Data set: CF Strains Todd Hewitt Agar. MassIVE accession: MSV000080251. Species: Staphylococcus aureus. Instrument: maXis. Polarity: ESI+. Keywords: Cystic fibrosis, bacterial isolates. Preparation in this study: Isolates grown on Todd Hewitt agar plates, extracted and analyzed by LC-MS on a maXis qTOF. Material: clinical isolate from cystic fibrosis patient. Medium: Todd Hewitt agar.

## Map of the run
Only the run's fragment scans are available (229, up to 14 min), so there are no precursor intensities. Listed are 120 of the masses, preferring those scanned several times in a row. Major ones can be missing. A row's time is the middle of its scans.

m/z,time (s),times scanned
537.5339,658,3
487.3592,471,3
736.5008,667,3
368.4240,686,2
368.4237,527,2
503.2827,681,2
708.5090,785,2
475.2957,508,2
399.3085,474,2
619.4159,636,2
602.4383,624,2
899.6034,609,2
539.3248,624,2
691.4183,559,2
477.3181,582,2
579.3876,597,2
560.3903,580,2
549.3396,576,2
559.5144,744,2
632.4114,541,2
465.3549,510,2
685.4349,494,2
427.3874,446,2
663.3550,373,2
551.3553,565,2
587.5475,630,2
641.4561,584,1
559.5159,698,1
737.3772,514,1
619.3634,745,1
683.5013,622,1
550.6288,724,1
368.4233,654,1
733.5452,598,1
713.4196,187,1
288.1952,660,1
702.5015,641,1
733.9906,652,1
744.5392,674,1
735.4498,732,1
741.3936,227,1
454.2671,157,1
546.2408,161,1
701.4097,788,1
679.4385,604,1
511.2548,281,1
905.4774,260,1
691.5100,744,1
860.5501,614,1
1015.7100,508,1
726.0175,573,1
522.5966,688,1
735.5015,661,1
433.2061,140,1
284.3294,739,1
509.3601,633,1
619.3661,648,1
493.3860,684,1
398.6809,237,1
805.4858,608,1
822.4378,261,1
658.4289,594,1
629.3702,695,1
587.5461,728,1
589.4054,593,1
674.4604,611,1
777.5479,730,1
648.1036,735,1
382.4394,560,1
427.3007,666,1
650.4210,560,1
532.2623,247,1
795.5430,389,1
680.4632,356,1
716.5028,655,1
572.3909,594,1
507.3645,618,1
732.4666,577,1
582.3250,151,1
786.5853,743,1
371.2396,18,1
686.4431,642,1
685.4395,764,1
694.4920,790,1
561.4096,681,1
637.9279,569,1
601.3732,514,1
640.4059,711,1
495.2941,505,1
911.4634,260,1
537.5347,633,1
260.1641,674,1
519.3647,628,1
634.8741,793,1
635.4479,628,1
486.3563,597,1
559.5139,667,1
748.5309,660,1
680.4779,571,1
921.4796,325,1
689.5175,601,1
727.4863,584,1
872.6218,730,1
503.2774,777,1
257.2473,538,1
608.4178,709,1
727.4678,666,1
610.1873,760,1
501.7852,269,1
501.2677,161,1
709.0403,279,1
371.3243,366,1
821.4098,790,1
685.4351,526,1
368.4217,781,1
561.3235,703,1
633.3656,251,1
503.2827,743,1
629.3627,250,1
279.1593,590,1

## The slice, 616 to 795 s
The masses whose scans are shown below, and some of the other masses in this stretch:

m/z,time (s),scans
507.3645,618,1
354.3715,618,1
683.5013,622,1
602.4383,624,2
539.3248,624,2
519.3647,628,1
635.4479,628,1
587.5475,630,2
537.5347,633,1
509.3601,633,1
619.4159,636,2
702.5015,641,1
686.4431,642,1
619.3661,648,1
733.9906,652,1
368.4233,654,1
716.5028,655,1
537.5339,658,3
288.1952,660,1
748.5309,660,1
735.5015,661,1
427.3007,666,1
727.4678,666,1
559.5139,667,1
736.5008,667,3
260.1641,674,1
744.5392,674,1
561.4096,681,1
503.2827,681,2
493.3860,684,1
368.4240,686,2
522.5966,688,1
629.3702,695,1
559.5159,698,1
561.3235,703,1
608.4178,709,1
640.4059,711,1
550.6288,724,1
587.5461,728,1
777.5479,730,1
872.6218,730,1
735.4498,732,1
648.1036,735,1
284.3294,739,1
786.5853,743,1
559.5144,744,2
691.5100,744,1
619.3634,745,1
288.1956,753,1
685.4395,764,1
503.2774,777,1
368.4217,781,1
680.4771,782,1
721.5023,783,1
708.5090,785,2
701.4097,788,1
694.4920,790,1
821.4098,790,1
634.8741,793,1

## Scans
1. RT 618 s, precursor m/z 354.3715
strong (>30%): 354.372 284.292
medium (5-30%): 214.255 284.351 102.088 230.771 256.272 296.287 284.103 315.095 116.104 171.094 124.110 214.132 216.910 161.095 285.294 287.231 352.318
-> Likely amylamine-C18:0, CCCCCCCCCCCCCCCCCC(=O)NCCCCC or a close isomer (C23H47NO, [M+H]+).

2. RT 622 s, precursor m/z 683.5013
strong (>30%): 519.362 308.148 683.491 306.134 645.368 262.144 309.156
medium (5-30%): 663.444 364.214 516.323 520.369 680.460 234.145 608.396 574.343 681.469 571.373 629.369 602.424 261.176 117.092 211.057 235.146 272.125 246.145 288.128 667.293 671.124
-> Best ion formula, uncertain: C39H72O7P+. Another ion of the same compound would help confirm this.

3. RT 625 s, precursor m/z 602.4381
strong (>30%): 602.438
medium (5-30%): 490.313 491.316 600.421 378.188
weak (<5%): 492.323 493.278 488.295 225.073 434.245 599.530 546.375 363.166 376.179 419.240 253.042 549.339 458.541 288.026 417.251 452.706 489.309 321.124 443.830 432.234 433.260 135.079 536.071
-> Best ion formula, uncertain: C34H61NNaO6+.
Annotated peaks: 135.079: C7H12NaO+; 378.188: C18H29NNaO6+; 419.240: C22H36NaO6+; 432.234: C22H35NNaO6+; 488.295: C26H43NNaO6+; 490.313: C26H45NNaO6+; 546.375: C30H53NNaO6+; 602.438: precursor

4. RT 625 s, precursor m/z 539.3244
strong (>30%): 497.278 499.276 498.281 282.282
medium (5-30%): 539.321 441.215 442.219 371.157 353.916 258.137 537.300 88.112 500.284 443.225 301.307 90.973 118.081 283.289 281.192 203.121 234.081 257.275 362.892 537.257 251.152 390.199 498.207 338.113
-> C31H49NaO4P+; most likely C31H49O4P as [M+Na]+. No structure assigned. Another ion of the same compound would help confirm this.
Annotated peaks: 441.215: C24H35NaO4P+; 497.278: C28H43NaO4P+; 539.321: precursor

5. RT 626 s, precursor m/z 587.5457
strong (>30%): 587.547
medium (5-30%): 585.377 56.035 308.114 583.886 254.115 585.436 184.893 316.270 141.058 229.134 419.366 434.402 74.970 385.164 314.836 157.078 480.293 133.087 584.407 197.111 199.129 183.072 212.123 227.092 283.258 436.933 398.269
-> Ion formula C36H72N2NaO2+; adduct and structure open. Another ion of the same compound would help confirm this.

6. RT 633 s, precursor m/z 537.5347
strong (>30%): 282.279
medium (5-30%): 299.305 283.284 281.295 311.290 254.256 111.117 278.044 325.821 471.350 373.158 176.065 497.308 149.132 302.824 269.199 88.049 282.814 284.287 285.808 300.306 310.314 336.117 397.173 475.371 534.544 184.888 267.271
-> Best ion formula, uncertain: C34H69N2O2+.
Annotated peaks: 111.117: C8H15+; 149.132: C11H17+; 281.295: C18H37N2+; 282.279: C18H36NO+; 299.305: C18H39N2O+
Ranked candidates for C34H68N2O2 [M+H]+: 0.29 N-[2-(hexadecanoylamino)ethyl]hexadecanamide, CCCCCCCCCCCCCCCC(=O)NCCNC(=O)CCCCCCCCCCCCCCC; 0.71 something else

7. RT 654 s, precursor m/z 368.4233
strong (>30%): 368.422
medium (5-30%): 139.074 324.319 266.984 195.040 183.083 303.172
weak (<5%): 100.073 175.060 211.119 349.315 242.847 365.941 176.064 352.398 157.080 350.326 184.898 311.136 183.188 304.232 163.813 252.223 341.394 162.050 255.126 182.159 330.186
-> Best ion formula, uncertain: C25H54N+. This scan alone may not settle the call.

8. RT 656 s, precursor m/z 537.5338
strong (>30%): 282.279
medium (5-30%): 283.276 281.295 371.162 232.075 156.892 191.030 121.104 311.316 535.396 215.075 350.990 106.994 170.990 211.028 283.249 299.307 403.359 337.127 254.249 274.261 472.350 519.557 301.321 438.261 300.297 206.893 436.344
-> Best ion formula, uncertain: C34H69N2O2+.
Annotated peaks: 254.249: C16H32NO+; 281.295: C18H37N2+; 282.279: C18H36NO+; 283.276: C17H35N2O+; 301.321: C18H41N2O+
Ranked candidates for C34H68N2O2 [M+H]+: 0.20 N-[2-(hexadecanoylamino)ethyl]hexadecanamide, CCCCCCCCCCCCCCCC(=O)NCCNC(=O)CCCCCCCCCCCCCCC; 0.03 2-hexyl-N-[2-(2-hexyldecanoylamino)ethyl]decanamide, CCCCCCCCC(CCCCCC)C(=O)NCCNC(=O)C(CCCCCC)CCCCCCCC; 0.77 something else

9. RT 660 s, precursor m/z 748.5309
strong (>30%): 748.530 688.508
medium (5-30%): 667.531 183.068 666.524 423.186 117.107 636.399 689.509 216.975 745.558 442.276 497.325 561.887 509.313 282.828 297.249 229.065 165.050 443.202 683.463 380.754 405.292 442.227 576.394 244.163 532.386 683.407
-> Best ion formula, uncertain: C41H75NNaO9+. Another ion of the same compound would help confirm this.

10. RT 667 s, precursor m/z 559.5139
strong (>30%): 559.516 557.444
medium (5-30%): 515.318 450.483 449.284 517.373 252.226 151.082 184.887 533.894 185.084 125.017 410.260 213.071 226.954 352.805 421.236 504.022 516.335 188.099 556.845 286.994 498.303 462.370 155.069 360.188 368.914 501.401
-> Best ion formula, uncertain: C34H68N2NaO2+. Another ion of the same compound would help confirm this. Some main peaks are unassigned, so the spectrum may be mixed.

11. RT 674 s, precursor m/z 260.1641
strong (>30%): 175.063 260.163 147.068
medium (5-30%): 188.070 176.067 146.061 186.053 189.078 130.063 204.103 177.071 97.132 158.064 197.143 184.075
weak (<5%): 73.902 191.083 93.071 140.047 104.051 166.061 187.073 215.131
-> C16H22NO2+; most likely C16H21NO2 as [M+H]+. No structure assigned. This scan alone may not settle the call.
Annotated peaks: 130.063: C9H8N+; 188.070: C11H10NO2+; 204.103: C12H14NO2+; 260.163: precursor
Ranked candidates for C16H21NO2 [M+H]+: 0.18 2-heptyl-3-hydroxy-4(1H)-Quinolone, CCCCCCCc1nc2ccccc2c(O)c1O; 0.82 something else

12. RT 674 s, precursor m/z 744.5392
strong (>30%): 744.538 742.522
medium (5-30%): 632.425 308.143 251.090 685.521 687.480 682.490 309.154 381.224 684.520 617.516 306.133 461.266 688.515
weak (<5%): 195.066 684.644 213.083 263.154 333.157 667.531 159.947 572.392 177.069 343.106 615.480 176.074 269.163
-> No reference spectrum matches. Formula: undetermined. Neutral losses: C2H4O2 to 684.520.

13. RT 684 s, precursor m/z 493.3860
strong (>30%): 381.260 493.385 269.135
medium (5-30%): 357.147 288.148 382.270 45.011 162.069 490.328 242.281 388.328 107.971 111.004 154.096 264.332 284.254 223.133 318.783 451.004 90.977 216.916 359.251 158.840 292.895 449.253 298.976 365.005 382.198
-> C28H54NaO5+; most likely C28H54O5 as [M+Na]+. No structure assigned. This scan alone may not settle the call.
Annotated peaks: 111.004: C3H4NaO3+; 223.133: C13H19O3+; 269.135: C12H22NaO5+; 381.260: C20H38NaO5+; 493.385: precursor
Ranked candidates for C28H54O5 [M+Na]+: 0.17 2-ethylhexyl 6-[6-(2-ethylhexoxy)-6-oxohexoxy]hexanoate, CCCCC(CC)COC(=O)CCCCCOCCCCCC(=O)OCC(CC)CCCC; 0.83 something else

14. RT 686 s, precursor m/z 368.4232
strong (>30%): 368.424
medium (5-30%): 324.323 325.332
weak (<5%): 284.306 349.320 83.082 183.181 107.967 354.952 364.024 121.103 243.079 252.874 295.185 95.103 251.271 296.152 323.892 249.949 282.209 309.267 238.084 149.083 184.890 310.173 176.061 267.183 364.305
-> Best ion formula, uncertain: C25H54N+. This scan alone may not settle the call.

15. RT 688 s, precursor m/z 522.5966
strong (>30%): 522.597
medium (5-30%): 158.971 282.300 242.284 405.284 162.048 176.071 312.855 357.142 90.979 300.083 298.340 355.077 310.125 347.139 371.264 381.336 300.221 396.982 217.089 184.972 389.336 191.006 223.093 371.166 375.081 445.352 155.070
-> Best ion formula, uncertain: C36H76N+. Some main peaks are unassigned, so the spectrum may be mixed.

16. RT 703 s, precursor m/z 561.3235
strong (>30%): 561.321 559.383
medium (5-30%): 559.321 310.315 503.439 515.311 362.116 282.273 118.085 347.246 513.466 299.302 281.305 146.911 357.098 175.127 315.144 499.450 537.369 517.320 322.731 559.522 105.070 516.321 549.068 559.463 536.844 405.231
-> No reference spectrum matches. Formula: undetermined. Small ions: 118.085 C5H12NO2+, 105.070 C8H9+.

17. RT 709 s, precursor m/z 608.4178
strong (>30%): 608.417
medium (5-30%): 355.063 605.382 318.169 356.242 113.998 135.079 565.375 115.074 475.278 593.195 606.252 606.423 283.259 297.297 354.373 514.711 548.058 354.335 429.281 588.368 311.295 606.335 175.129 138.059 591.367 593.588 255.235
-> Best ion formula, uncertain: C36H60NNaO3P+. Another ion of the same compound would help confirm this.

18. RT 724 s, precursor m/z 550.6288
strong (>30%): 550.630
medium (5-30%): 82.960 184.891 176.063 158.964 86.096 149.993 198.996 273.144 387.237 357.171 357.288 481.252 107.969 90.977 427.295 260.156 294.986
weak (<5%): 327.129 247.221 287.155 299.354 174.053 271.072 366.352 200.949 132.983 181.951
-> Best ion formula, uncertain: C38H80N+.

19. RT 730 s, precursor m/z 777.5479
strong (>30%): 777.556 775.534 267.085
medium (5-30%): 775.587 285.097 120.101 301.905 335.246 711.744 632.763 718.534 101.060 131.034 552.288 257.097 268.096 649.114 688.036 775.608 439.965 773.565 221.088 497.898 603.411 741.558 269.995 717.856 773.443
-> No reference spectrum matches. Formula: undetermined. Small ions: 120.101 C5H14NO2+, 101.060 C5H9O2+.

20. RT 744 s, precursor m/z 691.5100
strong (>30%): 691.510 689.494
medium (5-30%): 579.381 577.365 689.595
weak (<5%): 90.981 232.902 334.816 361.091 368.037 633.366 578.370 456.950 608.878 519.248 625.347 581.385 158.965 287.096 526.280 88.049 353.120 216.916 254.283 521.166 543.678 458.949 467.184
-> Best ion formula, uncertain: C39H72NaO8+. Another ion of the same compound would help confirm this.

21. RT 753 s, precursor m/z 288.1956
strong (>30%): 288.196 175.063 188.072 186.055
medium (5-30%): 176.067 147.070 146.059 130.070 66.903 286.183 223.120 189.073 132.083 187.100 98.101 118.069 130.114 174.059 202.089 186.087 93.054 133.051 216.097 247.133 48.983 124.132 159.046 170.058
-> Ion formula C18H26NO2+; adduct and structure open.

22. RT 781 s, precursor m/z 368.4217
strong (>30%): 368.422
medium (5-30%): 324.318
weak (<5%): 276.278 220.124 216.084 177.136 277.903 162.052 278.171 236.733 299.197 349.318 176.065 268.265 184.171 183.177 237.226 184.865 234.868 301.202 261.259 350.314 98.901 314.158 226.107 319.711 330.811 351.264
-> Best ion formula, uncertain: C25H54N+. This scan alone may not settle the call.

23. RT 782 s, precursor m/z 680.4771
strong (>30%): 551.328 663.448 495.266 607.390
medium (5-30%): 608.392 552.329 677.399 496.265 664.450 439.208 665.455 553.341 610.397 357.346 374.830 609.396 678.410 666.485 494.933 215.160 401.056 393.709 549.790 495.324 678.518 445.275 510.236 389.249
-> Likely Tris(2,4-di-tert-butylphenyl)phosphate, CC(C)(C)c1ccc(OP(=O)(Oc2ccc(C(C)(C)C)cc2C(C)(C)C)Oc2ccc(C(C)(C)C)cc2C(C)(C)C)c(C(C)(C)C)c1 or a close isomer (C42H63O4P, [M+NH4]+).
Annotated peaks: 495.266: C30H40O4P+; 551.328: C34H48O4P+; 553.341: C34H50O4P+; 607.390: C38H56O4P+; 663.448: C42H64O4P+
Ranked candidates for C42H63O4P [M+NH4]+: 0.39 Tris(2,4-di-tert-butylphenyl)phosphate, CC(C)(C)c1ccc(OP(=O)(Oc2ccc(C(C)(C)C)cc2C(C)(C)C)Oc2ccc(C(C)(C)C)cc2C(C)(C)C)c(C(C)(C)C)c1; 0.61 something else

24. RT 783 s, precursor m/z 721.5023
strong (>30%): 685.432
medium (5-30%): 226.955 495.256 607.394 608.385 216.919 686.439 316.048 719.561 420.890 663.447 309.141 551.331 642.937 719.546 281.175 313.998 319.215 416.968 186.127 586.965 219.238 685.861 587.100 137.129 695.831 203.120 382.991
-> Best ion formula, uncertain: C44H70N2O4P+. Another ion of the same compound would help confirm this. Some main peaks are unassigned, so the spectrum may be mixed.

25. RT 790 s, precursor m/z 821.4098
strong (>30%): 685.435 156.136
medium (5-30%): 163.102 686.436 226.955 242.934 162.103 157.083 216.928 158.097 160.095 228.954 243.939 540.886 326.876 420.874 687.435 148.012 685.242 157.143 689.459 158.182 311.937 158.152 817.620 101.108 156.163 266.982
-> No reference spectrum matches. Formula: undetermined. Small ions: 158.097 C11H12N+, 157.143 C7H17N4+, 101.108 C5H13N2+.

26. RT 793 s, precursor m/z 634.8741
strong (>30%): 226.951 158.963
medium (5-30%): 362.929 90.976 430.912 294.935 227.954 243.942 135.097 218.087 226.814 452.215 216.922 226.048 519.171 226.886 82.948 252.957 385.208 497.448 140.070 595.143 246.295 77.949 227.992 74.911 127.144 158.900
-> Reads as salt cluster ion. This scan alone may not settle the call.

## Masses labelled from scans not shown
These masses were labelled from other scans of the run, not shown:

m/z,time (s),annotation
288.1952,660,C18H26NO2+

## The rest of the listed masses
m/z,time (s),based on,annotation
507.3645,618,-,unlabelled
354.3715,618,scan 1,"likely amylamine-C18:0 or an isomer, C23H47NO [M+H]+"
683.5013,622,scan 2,tentatively C39H72O7P+
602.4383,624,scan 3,tentatively C34H61NNaO6+
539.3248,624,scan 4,probably C31H49O4P [M+Na]+
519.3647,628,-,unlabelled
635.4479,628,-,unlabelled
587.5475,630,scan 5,probably C36H72N2NaO2+
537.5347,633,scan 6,tentatively C34H69N2O2+
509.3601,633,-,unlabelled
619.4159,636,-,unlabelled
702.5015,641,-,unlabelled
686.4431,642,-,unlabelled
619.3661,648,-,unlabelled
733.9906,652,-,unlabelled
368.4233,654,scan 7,tentatively C25H54N+
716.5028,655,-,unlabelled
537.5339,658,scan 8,tentatively C34H69N2O2+
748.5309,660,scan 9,tentatively C41H75NNaO9+
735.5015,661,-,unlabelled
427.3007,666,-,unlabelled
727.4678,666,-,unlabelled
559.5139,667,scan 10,tentatively C34H68N2NaO2+ (the spectrum may be mixed)
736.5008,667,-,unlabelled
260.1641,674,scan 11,probably C16H21NO2 [M+H]+
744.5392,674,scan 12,unlabelled
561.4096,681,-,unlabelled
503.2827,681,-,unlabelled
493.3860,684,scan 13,probably C28H54O5 [M+Na]+
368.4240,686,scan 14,tentatively C25H54N+
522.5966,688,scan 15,tentatively C36H76N+ (the spectrum may be mixed)
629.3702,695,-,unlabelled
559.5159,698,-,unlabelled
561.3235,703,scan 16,unlabelled
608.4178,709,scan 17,tentatively C36H60NNaO3P+
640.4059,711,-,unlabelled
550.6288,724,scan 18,tentatively C38H80N+
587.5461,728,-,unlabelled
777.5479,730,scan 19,unlabelled
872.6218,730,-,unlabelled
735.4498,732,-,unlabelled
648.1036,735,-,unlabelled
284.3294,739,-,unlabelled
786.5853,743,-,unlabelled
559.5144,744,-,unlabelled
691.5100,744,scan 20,tentatively C39H72NaO8+
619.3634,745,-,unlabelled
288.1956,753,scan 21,probably C18H26NO2+
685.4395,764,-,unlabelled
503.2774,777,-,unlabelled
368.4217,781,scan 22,tentatively C25H54N+
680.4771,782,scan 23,"likely Tris(2,4-di-tert-butylphenyl)phosphate or an isomer, C42H63O4P [M+NH4]+, usually a lab contaminant"
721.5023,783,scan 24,tentatively C44H70N2O4P+ (the spectrum may be mixed)
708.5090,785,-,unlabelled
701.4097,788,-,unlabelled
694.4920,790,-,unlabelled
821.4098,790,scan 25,unlabelled
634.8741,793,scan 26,probably a salt cluster ion